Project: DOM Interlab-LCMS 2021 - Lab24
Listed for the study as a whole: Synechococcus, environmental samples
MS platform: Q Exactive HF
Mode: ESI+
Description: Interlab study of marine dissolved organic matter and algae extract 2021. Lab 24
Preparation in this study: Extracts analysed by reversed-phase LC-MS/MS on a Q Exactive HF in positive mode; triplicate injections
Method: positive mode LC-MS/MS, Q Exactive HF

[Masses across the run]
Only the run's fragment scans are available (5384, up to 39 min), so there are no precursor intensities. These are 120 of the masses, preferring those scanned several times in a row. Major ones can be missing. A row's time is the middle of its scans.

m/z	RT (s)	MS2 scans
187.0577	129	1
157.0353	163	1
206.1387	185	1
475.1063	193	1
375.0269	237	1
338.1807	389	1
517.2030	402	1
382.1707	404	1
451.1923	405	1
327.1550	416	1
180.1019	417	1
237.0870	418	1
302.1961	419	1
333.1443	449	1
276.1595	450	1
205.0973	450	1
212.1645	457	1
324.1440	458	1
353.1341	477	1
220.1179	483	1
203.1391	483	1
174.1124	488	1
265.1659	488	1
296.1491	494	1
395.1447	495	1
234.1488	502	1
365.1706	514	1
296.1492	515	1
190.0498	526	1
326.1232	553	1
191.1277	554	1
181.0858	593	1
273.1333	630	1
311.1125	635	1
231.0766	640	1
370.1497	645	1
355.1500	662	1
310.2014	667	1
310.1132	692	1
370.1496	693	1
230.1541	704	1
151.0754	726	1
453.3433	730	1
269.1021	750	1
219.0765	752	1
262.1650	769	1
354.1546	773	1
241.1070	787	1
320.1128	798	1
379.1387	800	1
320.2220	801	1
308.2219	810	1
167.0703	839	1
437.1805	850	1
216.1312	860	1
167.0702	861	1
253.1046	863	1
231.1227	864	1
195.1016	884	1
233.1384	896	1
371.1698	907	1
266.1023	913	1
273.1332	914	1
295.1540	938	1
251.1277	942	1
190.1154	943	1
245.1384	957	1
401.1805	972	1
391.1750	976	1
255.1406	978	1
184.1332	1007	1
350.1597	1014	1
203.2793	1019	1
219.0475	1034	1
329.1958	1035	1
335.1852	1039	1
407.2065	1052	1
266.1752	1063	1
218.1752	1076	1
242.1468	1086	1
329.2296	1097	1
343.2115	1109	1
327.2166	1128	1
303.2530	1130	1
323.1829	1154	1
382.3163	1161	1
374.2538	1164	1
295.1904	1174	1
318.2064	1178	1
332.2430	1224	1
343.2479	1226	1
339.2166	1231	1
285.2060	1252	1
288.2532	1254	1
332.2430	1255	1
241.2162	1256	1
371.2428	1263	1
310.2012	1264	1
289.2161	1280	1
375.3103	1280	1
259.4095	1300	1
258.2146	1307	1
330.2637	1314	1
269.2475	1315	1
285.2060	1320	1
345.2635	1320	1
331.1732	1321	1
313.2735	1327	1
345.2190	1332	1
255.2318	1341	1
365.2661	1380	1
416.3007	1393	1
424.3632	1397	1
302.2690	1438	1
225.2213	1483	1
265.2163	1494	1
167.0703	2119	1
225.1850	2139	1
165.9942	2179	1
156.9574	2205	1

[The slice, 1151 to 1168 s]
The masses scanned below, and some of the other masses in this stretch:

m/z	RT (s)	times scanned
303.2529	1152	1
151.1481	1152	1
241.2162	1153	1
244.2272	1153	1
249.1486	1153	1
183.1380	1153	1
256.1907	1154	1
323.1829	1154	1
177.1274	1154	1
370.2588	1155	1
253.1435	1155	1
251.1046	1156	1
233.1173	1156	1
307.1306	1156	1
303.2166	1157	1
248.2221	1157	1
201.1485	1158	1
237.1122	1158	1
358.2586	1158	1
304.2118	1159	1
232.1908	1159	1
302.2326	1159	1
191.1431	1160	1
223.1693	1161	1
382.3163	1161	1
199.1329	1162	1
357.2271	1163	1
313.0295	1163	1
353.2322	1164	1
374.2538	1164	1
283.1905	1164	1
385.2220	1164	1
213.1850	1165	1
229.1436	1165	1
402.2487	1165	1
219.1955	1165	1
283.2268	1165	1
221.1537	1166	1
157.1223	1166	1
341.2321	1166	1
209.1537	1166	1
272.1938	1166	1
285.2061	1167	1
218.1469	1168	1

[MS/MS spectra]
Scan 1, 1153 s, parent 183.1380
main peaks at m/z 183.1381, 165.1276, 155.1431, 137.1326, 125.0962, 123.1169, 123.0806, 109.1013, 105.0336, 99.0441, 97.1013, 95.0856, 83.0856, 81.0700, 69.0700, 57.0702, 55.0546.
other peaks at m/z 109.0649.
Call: The ion is C11H19O2+.
Peaks:
  183.1381 C11H19O2+ precursor
  165.1276 C11H17O+ loss of H2O
  155.1431 C10H19O+ loss of CO
  137.1326 C10H17+ loss of CH2O2
  125.0962 C8H13O+ loss of C3H6O
  123.1169 C9H15+ loss of C2H4O2
  123.0806 C8H11O+ loss of C3H8O
  109.1013 C8H13+ loss of C3H6O2
  109.0649 C7H9O+ loss of C4H10O
  99.0441 C5H7O2+ loss of C6H12
  97.1013 C7H13+ loss of C4H6O2
  95.0856 C7H11+ loss of C4H8O2
  83.0856 C6H11+
  81.0700 C6H9+
  69.0700 C5H9+
  57.0702 C4H9+
  55.0546 C4H7+

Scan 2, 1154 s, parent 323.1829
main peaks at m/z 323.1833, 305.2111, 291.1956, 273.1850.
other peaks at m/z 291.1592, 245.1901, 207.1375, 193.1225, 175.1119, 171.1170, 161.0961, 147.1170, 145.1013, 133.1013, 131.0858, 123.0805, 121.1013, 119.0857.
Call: Ion formula probably C16H28NaO5+.
Peaks:
  323.1833 C16H28NaO5+ precursor
  207.1375 C13H19O2+
  193.1225 C12H17O2+
  175.1119 C12H15O+
  171.1170 C13H15+
  161.0961 C11H13O+
  147.1170 C11H15+
  145.1013 C11H13+
  133.1013 C10H13+
  131.0858 C10H11+
  123.0805 C8H11O+
  121.1013 C9H13+
  119.0857 C9H11+

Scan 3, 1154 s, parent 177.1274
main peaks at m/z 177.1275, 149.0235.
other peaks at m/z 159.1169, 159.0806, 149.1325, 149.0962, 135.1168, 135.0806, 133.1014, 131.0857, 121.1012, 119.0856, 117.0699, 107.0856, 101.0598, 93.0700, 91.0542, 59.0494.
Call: The ion is C12H17O+.
Peaks:
  177.1275 C12H17O+ precursor
  159.1169 C12H15+ loss of H2O
  149.1325 C11H17+ loss of CO
  149.0962 C10H13O+ loss of C2H4
  135.1168 C10H15+ loss of C2H2O
  135.0806 C9H11O+ loss of C3H6
  133.1014 C10H13+ loss of C2H4O
  131.0857 C10H11+ loss of C2H6O
  121.1012 C9H13+ loss of C3H4O
  119.0856 C9H11+ loss of C3H6O
  117.0699 C9H9+ loss of C3H8O
  107.0856 C8H11+ loss of C4H6O
  93.0700 C7H9+ loss of C5H8O
  91.0542 C7H7+ loss of C5H10O
  59.0494 C3H7O+

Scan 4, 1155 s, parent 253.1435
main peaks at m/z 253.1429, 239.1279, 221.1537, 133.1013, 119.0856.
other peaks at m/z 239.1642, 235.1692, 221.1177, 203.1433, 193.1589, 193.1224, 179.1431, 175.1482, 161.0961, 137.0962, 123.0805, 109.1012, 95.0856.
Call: The ion is C14H21O4+.
Peaks:
  253.1429 C14H21O4+ precursor
  239.1279 C13H19O4+ loss of CH2
  221.1177 C13H17O3+ loss of CH4O
  193.1224 C12H17O2+ loss of C2H4O2
  179.1431 C12H19O+ loss of C2H2O3
  175.1482 C13H19+ loss of CH2O4
  161.0961 C11H13O+ loss of C3H8O3
  137.0962 C9H13O+
  133.1013 C10H13+
  123.0805 C8H11O+
  119.0856 C9H11+
  109.1012 C8H13+
  95.0856 C7H11+

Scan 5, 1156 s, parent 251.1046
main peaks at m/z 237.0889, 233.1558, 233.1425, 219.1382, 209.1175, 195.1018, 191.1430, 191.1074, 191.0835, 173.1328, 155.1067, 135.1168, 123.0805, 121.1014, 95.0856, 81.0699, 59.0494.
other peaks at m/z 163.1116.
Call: Ion formula probably C12H20KO3+. This ion alone may not settle the call.
Peaks:
  237.0889 C11H18KO3+ loss of CH2
  191.0835 C10H16KO+ loss of C2H4O2
  163.1116 C11H15O+
  155.1067 C9H15O2+ loss of C3H5KO
  135.1168 C10H15+
  123.0805 C8H11O+
  121.1014 C9H13+
  95.0856 C7H11+
  81.0699 C6H9+
  59.0494 C3H7O+

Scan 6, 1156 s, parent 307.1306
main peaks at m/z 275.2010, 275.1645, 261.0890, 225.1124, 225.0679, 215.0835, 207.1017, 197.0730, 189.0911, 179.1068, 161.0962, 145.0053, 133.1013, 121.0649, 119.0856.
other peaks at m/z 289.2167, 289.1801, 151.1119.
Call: Reads as calcium adduct ion (CaC11H25NO6+).

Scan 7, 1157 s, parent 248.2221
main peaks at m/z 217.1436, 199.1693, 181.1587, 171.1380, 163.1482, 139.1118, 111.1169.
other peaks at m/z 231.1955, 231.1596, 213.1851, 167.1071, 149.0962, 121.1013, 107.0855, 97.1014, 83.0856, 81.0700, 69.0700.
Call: Likely formula C13H26O3 ([M+NH4]+, ion C13H30NO3+).
Peaks:
  231.1955 C13H27O3+ loss of NH3
  213.1851 C13H25O2+ loss of H2O + NH3
  199.1693 C12H23O2+
  181.1587 C12H21O+
  171.1380 C10H19O2+
  163.1482 C12H19+
  121.1013 C9H13+
  111.1169 C8H15+
  107.0855 C8H11+
  97.1014 C7H13+
  83.0856 C6H11+
  81.0700 C6H9+
  69.0700 C5H9+

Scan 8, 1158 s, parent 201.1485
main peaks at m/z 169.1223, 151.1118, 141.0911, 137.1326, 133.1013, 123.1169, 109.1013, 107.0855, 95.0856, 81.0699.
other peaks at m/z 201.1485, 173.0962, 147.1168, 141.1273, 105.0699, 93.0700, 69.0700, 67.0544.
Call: The ion is C11H21O3+.
Peaks:
  201.1485 C11H21O3+ precursor
  169.1223 C10H17O2+ loss of CH4O
  151.1118 C10H15O+
  147.1168 C11H15+ loss of 3 H2O
  141.1273 C9H17O+ loss of C2H4O2
  141.0911 C8H13O2+ loss of C3H8O
  137.1326 C10H17+ loss of CH2O2 + H2O
  133.1013 C10H13+
  123.1169 C9H15+ loss of C2H6O3
  109.1013 C8H13+ loss of C3H8O3
  107.0855 C8H11+
  105.0699 C8H9+
  95.0856 C7H11+
  93.0700 C7H9+
  81.0699 C6H9+
  69.0700 C5H9+
  67.0544 C5H7+

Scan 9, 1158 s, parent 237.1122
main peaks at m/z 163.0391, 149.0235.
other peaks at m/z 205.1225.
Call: Likely Butyl methyl phthalate, CCCCOC(=O)c1ccccc1C(=O)OC or a close isomer (C13H16O4, [M+H]+).
Peaks:
  163.0391 C9H7O3+ loss of C4H10O
  149.0235 C8H5O3+ loss of C5H12O

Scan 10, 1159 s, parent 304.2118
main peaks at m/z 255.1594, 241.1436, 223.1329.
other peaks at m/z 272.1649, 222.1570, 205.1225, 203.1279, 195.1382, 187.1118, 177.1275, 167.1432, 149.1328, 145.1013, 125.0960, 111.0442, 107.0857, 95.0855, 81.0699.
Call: Likely formula C15H26O5 ([M+NH4]+, ion C15H30NO5+).
Peaks:
  255.1594 C14H23O4+
  241.1436 C13H21O4+
  223.1329 C13H19O3+
  205.1225 C13H17O2+
  203.1279 C10H19O4+
  195.1382 C12H19O2+
  187.1118 C13H15O+
  177.1275 C12H17O+
  167.1432 C11H19O+
  149.1328 C11H17+
  145.1013 C11H13+
  125.0960 C8H13O+
  111.0442 C6H7O2+
  107.0857 C8H11+
  95.0855 C7H11+
  81.0699 C6H9+

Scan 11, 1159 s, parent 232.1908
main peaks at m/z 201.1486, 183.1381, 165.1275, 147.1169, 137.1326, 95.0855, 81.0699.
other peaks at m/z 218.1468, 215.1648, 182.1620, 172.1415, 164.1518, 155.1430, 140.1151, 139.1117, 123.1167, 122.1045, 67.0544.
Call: The ion is C12H26NO3+.
Peaks:
  215.1648 C12H23O3+ loss of NH3
  201.1486 C11H21O3+ loss of CH5N
  183.1381 C11H19O2+
  165.1275 C11H17O+
  155.1430 C10H19O+ loss of C2H7NO2
  147.1169 C11H15+
  139.1117 C9H15O+
  137.1326 C10H17+
  123.1167 C9H15+
  95.0855 C7H11+
  81.0699 C6H9+
  67.0544 C5H7+

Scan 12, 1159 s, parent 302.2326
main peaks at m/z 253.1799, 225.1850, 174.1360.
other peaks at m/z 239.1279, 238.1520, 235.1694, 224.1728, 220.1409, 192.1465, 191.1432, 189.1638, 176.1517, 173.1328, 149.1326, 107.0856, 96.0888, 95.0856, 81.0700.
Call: Likely formula C16H28O4 ([M+NH4]+, ion C16H32NO4+).
Peaks:
  253.1799 C15H25O3+
  235.1694 C15H23O2+
  225.1850 C14H25O2+ loss of C2H7NO2
  191.1432 C13H19O+
  189.1638 C14H21+
  173.1328 C13H17+
  95.0856 C7H11+
  81.0700 C6H9+

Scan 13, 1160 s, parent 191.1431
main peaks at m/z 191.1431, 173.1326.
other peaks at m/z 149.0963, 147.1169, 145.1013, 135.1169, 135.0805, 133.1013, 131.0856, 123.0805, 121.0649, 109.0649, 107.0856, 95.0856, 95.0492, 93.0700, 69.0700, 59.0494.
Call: The ion is C13H19O+.
Peaks:
  191.1431 C13H19O+ precursor
  173.1326 C13H17+ loss of H2O
  149.0963 C10H13O+ loss of C3H6
  147.1169 C11H15+ loss of C2H4O
  145.1013 C11H13+ loss of C2H6O
  135.1169 C10H15+ loss of C3H4O
  135.0805 C9H11O+ loss of C4H8
  133.1013 C10H13+ loss of C3H6O
  131.0856 C10H11+ loss of C3H8O
  123.0805 C8H11O+ loss of C5H8
  121.0649 C8H9O+ loss of C5H10
  109.0649 C7H9O+ loss of C6H10
  107.0856 C8H11+ loss of C5H8O
  95.0856 C7H11+ loss of C6H8O
  95.0492 C6H7O+ loss of C7H12
  93.0700 C7H9+ loss of C6H10O
  69.0700 C5H9+
  59.0494 C3H7O+

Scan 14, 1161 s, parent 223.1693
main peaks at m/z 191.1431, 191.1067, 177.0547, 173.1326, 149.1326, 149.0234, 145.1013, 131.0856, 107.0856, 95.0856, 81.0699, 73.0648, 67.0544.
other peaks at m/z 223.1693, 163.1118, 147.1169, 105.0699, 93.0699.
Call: Likely formula C14H22O2 ([M+H]+, ion C14H23O2+).
Peaks:
  223.1693 C14H23O2+ precursor
  191.1431 C13H19O+ loss of CH4O
  173.1326 C13H17+
  163.1118 C11H15O+ loss of C3H8O
  149.1326 C11H17+ loss of C3H6O2
  147.1169 C11H15+ loss of C3H8O2
  145.1013 C11H13+
  107.0856 C8H11+
  105.0699 C8H9+
  95.0856 C7H11+
  93.0699 C7H9+
  81.0699 C6H9+
  73.0648 C4H9O+
  67.0544 C5H7+

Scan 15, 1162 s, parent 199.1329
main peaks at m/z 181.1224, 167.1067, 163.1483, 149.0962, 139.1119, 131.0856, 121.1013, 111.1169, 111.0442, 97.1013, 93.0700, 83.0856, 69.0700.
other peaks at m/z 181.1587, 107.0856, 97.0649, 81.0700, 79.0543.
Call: The ion is C11H19O3+.
Peaks:
  181.1224 C11H17O2+ loss of H2O
  167.1067 C10H15O2+ loss of CH4O
  149.0962 C10H13O+
  139.1119 C9H15O+ loss of C2H4O2
  131.0856 C10H11+
  121.1013 C9H13+ loss of C2H6O3
  111.1169 C8H15+ loss of C3H4O3
  111.0442 C6H7O2+ loss of C5H12O
  107.0856 C8H11+ loss of C3H8O3
  97.1013 C7H13+
  97.0649 C6H9O+
  93.0700 C7H9+
  83.0856 C6H11+
  81.0700 C6H9+
  79.0543 C6H7+
  69.0700 C5H9+

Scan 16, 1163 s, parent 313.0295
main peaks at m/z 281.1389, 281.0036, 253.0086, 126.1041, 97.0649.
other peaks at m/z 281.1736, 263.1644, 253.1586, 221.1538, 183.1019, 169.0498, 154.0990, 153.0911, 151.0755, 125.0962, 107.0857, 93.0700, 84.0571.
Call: Ion formula probably C7H15NaO10P+. This spectrum alone may not be enough to confirm it.
Peaks:
  281.0036 C6H11NaO9P+ loss of CH4O
  253.0086 C5H11NaO8P+ loss of C2H4O2
  97.0649 C6H9O+
  93.0700 C7H9+
Ranked candidates for C7H15O10P [M+Na]+:
  Sedoheptulose 7-phosphate, O=C(CO)C(O)C(O)C(O)C(O)COP(=O)(O)O (0.23)
  O=P(O)(O)OCC1OC(O)(CO)C(O)C(O)C1O (0.08)
  glycero-manno-heptose 7-phosphate, O=P(O)(O)OCC(O)C1OC(O)C(O)C(O)C1O (0.04)
  O=P(O)(O)OC1C(O)OC(C(O)CO)C(O)C1O (0.04)
  O=P(O)(O)OCC(O)C1OC(O)(CO)C(O)C1O (0.03)
  not listed (0.58)

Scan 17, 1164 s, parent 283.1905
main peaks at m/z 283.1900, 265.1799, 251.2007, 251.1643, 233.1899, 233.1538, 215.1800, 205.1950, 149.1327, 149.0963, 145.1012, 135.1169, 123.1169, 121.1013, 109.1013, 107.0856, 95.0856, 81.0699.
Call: The ion is C16H27O4+.
Peaks:
  283.1900 C16H27O4+ precursor
  265.1799 C16H25O3+ loss of H2O
  251.1643 C15H23O3+ loss of CH4O
  233.1538 C15H21O2+
  205.1950 C15H25+ loss of CH2O4
  149.1327 C11H17+
  149.0963 C10H13O+
  145.1012 C11H13+
  135.1169 C10H15+
  123.1169 C9H15+
  121.1013 C9H13+
  109.1013 C8H13+
  107.0856 C8H11+
  95.0856 C7H11+
  81.0699 C6H9+

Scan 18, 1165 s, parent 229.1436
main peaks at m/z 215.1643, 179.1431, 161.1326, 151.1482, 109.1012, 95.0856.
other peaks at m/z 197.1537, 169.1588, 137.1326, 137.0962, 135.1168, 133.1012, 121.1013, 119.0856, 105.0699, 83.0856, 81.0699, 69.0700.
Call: Likely formula C12H20O4 ([M+H]+, ion C12H21O4+).
Peaks:
  151.1482 C11H19+ loss of CH2O4
  137.1326 C10H17+ loss of C2H4O4
  137.0962 C9H13O+ loss of C3H8O3
  135.1168 C10H15+ loss of C2H6O4
  133.1012 C10H13+
  121.1013 C9H13+
  119.0856 C9H11+
  109.1012 C8H13+
  105.0699 C8H9+
  95.0856 C7H11+
  83.0856 C6H11+
  81.0699 C6H9+
  69.0700 C5H9+

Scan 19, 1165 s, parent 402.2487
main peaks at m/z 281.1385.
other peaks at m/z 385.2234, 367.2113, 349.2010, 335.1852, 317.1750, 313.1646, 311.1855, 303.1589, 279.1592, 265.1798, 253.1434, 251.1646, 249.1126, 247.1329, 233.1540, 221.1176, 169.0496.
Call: Likely formula C20H32O7 ([M+NH4]+, ion C20H36NO7+). Some main peaks are unassigned, so the spectrum may be mixed.

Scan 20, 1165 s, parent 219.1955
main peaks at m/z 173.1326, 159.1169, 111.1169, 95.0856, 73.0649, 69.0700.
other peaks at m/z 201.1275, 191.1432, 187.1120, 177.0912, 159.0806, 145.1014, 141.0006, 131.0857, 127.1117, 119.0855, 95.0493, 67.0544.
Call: Likely formula C12H26O3 ([M+H]+, ion C12H27O3+).
Peaks:
  111.1169 C8H15+
  95.0856 C7H11+
  73.0649 C4H9O+
  69.0700 C5H9+
  67.0544 C5H7+
Ranked candidates for C12H26O3 [M+H]+:
  8,8-Dimethoxy-2,6-dimethyl-2-octanol, COC(CC(C)CCCC(C)(C)O)OC (0.15)
  not listed (0.85)

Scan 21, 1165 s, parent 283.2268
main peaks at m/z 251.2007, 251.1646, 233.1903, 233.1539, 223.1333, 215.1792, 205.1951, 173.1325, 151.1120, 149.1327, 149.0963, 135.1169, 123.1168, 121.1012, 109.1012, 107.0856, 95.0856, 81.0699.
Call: The ion is C17H31O3+.
Peaks:
  251.2007 C16H27O2+ loss of CH4O
  233.1903 C16H25O+
  215.1792 C16H23+
  205.1951 C15H25+ loss of C2H6O3
  151.1120 C10H15O+
  149.1327 C11H17+
  149.0963 C10H13O+
  135.1169 C10H15+
  123.1168 C9H15+
  121.1012 C9H13+
  109.1012 C8H13+
  107.0856 C8H11+
  95.0856 C7H11+
  81.0699 C6H9+

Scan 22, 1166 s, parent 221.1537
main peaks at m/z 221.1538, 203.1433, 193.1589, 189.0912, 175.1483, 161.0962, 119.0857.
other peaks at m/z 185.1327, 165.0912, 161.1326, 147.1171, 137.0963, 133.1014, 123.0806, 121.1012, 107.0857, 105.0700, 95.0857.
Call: The ion is C14H21O2+.
Peaks:
  221.1538 C14H21O2+ precursor
  203.1433 C14H19O+ loss of H2O
  193.1589 C13H21O+ loss of CO
  185.1327 C14H17+ loss of 2 H2O
  175.1483 C13H19+ loss of CH2O2
  165.0912 C10H13O2+ loss of C4H8
  161.1326 C12H17+ loss of C2H4O2
  161.0962 C11H13O+ loss of C3H8O
  147.1171 C11H15+ loss of C3H6O2
  137.0963 C9H13O+ loss of C5H8O
  133.1014 C10H13+ loss of C4H8O2
  123.0806 C8H11O+ loss of C6H10O
  121.1012 C9H13+
  119.0857 C9H11+
  107.0857 C8H11+
  105.0700 C8H9+
  95.0857 C7H11+

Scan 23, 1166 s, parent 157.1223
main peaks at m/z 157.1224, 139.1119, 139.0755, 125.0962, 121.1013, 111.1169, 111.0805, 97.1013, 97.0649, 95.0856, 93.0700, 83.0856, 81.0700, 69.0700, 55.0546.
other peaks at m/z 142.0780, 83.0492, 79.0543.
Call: Likely formula C9H16O2 ([M+H]+, ion C9H17O2+). Likely class: Lactones.
Peaks:
  157.1224 C9H17O2+ precursor
  139.1119 C9H15O+ loss of H2O
  125.0962 C8H13O+ loss of CH4O
  121.1013 C9H13+ loss of 2 H2O
  111.1169 C8H15+ loss of CH2O2
  111.0805 C7H11O+ loss of C2H6O
  97.1013 C7H13+ loss of C2H4O2
  97.0649 C6H9O+ loss of C3H8O
  95.0856 C7H11+ loss of C2H6O2
  93.0700 C7H9+
  83.0856 C6H11+ loss of C3H6O2
  83.0492 C5H7O+ loss of C4H10O
  81.0700 C6H9+ loss of C3H8O2
  79.0543 C6H7+
  69.0700 C5H9+ loss of C4H8O2
  55.0546 C4H7+
Ranked candidates for C9H16O2 [M+H]+:
  Hept-trans-2-en-1-yl acetate, CCCCC=CCOC(C)=O (0.03)
  hex-2-en-1-yl propanoate, CCCC=CCOC(=O)CC (0.03)
  Delta-nonalactone, CCCCC1CCCC(=O)O1 (0.03)
  Allyl hexanoate, C=CCOC(=O)CCCCC (0.03)
  not listed (0.88)

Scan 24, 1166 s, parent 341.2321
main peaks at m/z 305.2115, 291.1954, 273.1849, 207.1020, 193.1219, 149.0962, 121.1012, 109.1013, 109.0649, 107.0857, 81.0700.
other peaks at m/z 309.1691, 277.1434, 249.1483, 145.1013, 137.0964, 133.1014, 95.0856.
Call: The ion is C19H33O5+.
Peaks:
  305.2115 C19H29O3+ loss of 2 H2O
  291.1954 C18H27O3+
  273.1849 C18H25O2+
  193.1219 C12H17O2+
  149.0962 C10H13O+
  145.1013 C11H13+
  137.0964 C9H13O+
  133.1014 C10H13+
  121.1012 C9H13+
  109.1013 C8H13+
  109.0649 C7H9O+
  107.0857 C8H11+
  95.0856 C7H11+
  81.0700 C6H9+

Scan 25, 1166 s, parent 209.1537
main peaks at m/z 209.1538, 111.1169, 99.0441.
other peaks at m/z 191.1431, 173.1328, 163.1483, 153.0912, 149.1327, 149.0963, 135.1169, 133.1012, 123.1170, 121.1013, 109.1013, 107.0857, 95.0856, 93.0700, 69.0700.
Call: The ion is C13H21O2+.
Peaks:
  209.1538 C13H21O2+ precursor
  191.1431 C13H19O+ loss of H2O
  163.1483 C12H19+ loss of CH2O2
  149.1327 C11H17+ loss of C2H4O2
  149.0963 C10H13O+ loss of C3H8O
  135.1169 C10H15+ loss of C3H6O2
  123.1170 C9H15+ loss of C4H6O2
  121.1013 C9H13+ loss of C4H8O2
  111.1169 C8H15+ loss of C5H6O2
  109.1013 C8H13+
  107.0857 C8H11+
  99.0441 C5H7O2+
  69.0700 C5H9+

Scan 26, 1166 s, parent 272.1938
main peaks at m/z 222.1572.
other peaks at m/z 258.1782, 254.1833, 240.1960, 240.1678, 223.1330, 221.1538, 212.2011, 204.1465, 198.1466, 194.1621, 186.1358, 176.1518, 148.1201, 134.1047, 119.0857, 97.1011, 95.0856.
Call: Precursor loses H2O to 254.1833, CH4O to 240.1678.

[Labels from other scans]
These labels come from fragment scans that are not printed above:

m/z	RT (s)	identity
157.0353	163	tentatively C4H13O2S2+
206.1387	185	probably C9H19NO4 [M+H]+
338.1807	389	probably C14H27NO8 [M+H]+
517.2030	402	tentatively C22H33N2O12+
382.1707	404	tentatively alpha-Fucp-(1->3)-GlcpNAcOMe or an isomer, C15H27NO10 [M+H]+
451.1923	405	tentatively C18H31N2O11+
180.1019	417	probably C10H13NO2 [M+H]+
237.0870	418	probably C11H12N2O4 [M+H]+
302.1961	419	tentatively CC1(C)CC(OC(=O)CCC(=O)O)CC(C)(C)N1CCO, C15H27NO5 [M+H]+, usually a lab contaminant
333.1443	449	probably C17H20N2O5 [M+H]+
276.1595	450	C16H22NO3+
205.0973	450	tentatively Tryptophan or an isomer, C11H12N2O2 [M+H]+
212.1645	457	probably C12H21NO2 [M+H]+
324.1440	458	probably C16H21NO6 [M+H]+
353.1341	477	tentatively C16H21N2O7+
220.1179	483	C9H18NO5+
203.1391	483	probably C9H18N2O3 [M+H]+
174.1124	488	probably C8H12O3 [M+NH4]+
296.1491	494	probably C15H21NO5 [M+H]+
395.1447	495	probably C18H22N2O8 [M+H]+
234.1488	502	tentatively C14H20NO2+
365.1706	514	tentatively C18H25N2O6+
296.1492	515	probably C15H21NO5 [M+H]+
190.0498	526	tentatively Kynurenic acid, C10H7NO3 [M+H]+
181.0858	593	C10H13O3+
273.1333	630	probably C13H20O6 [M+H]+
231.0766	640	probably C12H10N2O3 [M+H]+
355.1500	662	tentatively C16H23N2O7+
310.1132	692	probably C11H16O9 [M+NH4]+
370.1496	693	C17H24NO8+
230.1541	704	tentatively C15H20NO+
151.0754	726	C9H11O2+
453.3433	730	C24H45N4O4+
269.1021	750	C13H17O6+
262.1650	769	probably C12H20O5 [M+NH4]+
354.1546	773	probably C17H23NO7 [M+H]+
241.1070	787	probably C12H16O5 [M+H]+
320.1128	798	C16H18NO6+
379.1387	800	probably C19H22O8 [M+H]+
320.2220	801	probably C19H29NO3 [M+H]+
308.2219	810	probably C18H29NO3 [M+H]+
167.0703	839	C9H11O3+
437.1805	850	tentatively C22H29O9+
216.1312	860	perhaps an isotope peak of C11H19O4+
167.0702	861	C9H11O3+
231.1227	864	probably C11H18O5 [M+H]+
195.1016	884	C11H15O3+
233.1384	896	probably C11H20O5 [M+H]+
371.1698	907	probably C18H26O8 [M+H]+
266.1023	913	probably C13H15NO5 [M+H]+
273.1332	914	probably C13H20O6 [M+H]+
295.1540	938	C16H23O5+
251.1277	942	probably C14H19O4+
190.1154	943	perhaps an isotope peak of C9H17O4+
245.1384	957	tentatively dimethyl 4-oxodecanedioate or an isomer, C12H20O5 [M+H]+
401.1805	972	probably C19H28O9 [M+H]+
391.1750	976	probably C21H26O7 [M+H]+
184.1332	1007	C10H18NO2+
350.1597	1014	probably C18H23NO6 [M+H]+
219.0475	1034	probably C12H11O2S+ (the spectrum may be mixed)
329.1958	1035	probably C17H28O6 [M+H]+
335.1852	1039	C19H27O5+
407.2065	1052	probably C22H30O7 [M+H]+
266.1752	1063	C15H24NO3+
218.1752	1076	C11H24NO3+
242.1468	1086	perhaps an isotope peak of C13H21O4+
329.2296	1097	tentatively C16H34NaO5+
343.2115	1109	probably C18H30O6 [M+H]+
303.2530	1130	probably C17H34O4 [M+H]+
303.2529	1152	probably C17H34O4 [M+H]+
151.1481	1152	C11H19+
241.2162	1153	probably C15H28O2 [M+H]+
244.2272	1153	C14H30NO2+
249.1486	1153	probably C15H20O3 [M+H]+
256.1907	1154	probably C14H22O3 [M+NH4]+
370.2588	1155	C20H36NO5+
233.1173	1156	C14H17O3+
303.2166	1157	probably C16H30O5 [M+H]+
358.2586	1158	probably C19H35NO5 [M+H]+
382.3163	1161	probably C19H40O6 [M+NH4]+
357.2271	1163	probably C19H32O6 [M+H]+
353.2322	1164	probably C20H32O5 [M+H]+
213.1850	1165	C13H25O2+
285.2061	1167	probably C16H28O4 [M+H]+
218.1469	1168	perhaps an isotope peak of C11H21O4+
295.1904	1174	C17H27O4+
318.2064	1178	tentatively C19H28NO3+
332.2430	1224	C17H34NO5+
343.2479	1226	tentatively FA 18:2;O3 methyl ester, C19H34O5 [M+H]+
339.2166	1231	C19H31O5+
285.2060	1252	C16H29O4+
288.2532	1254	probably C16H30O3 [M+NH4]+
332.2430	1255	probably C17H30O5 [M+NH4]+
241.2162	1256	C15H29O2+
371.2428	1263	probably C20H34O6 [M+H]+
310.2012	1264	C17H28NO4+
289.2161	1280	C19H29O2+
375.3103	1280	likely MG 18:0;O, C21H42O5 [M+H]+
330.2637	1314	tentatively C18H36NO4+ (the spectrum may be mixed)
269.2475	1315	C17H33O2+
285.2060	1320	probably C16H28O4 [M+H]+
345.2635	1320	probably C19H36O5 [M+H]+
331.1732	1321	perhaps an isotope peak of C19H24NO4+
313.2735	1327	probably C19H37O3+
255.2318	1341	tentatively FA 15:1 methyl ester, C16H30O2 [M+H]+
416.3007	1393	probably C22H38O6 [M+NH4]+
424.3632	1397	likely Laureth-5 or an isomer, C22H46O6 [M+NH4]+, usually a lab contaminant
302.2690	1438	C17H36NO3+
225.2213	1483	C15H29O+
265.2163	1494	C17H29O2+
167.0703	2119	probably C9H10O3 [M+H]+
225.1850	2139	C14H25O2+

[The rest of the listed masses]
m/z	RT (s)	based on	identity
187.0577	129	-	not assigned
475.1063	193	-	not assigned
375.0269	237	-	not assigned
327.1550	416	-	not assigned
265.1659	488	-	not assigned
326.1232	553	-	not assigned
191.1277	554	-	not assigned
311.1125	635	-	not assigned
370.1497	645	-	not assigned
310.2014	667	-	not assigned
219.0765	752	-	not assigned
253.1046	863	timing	probably [M+Na]+ of the molecule that gives 231.1227 (C11H18O5)
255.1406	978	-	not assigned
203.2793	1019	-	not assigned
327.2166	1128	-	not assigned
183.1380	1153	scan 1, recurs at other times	C11H19O2+ (perhaps background, or a peak's tail)
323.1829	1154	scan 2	tentatively C16H28NaO5+
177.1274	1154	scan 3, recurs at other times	C12H17O+ (perhaps background, or a peak's tail)
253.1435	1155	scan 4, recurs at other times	C14H21O4+ (perhaps background, or a peak's tail)
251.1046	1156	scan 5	tentatively C12H20KO3+
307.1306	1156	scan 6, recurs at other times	probably a calcium adduct ion (perhaps background, or a peak's tail)
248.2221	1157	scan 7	probably C13H26O3 [M+NH4]+
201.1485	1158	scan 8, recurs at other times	C11H21O3+ (perhaps background, or a peak's tail)
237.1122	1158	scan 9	likely Butyl methyl phthalate or an isomer, C13H16O4 [M+H]+, usually a lab contaminant
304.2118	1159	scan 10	probably C15H26O5 [M+NH4]+
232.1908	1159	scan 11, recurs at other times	C12H26NO3+ (perhaps background, or a peak's tail)
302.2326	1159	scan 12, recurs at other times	probably C16H28O4 [M+NH4]+ (perhaps background, or a peak's tail)
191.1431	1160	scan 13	C13H19O+
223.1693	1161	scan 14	probably C14H22O2 [M+H]+
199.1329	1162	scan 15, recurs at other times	C11H19O3+ (perhaps background, or a peak's tail)
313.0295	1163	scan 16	tentatively C7H15NaO10P+
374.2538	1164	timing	probably [M+NH4]+ of the molecule that gives 357.2271 (C19H32O6)
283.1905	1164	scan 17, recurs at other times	C16H27O4+ (perhaps background, or a peak's tail)
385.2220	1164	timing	probably [M+H]+ of the molecule that gives 402.2487 (C20H32O7)
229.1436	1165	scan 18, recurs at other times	probably C12H20O4 [M+H]+ (perhaps background, or a peak's tail)
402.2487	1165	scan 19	probably C20H32O7 [M+NH4]+ (the spectrum may be mixed)
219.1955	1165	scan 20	probably C12H26O3 [M+H]+
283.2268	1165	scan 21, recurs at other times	C17H31O3+ (perhaps background, or a peak's tail)
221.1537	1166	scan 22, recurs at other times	C14H21O2+ (perhaps background, or a peak's tail)
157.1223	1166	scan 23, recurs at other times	probably C9H16O2 [M+H]+ (perhaps background, or a peak's tail)
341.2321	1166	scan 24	C19H33O5+
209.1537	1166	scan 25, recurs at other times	C13H21O2+ (perhaps background, or a peak's tail)
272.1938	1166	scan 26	not assigned
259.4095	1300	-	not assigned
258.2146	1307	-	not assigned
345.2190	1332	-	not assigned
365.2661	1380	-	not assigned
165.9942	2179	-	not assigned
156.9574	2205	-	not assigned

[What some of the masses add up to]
- At 864 s, 2 masses probably come from one molecule, C11H18O5: 231.1227 [M+H]+ and 253.1046 [M+Na]+.
- At 1163 s, 2 masses probably come from one molecule, C19H32O6: 357.2271 [M+H]+ and 374.2538 [M+NH4]+.
- At 1165 s, 2 masses probably come from one molecule, C20H32O7: 402.2487 [M+NH4]+ and 385.2220 [M+H]+.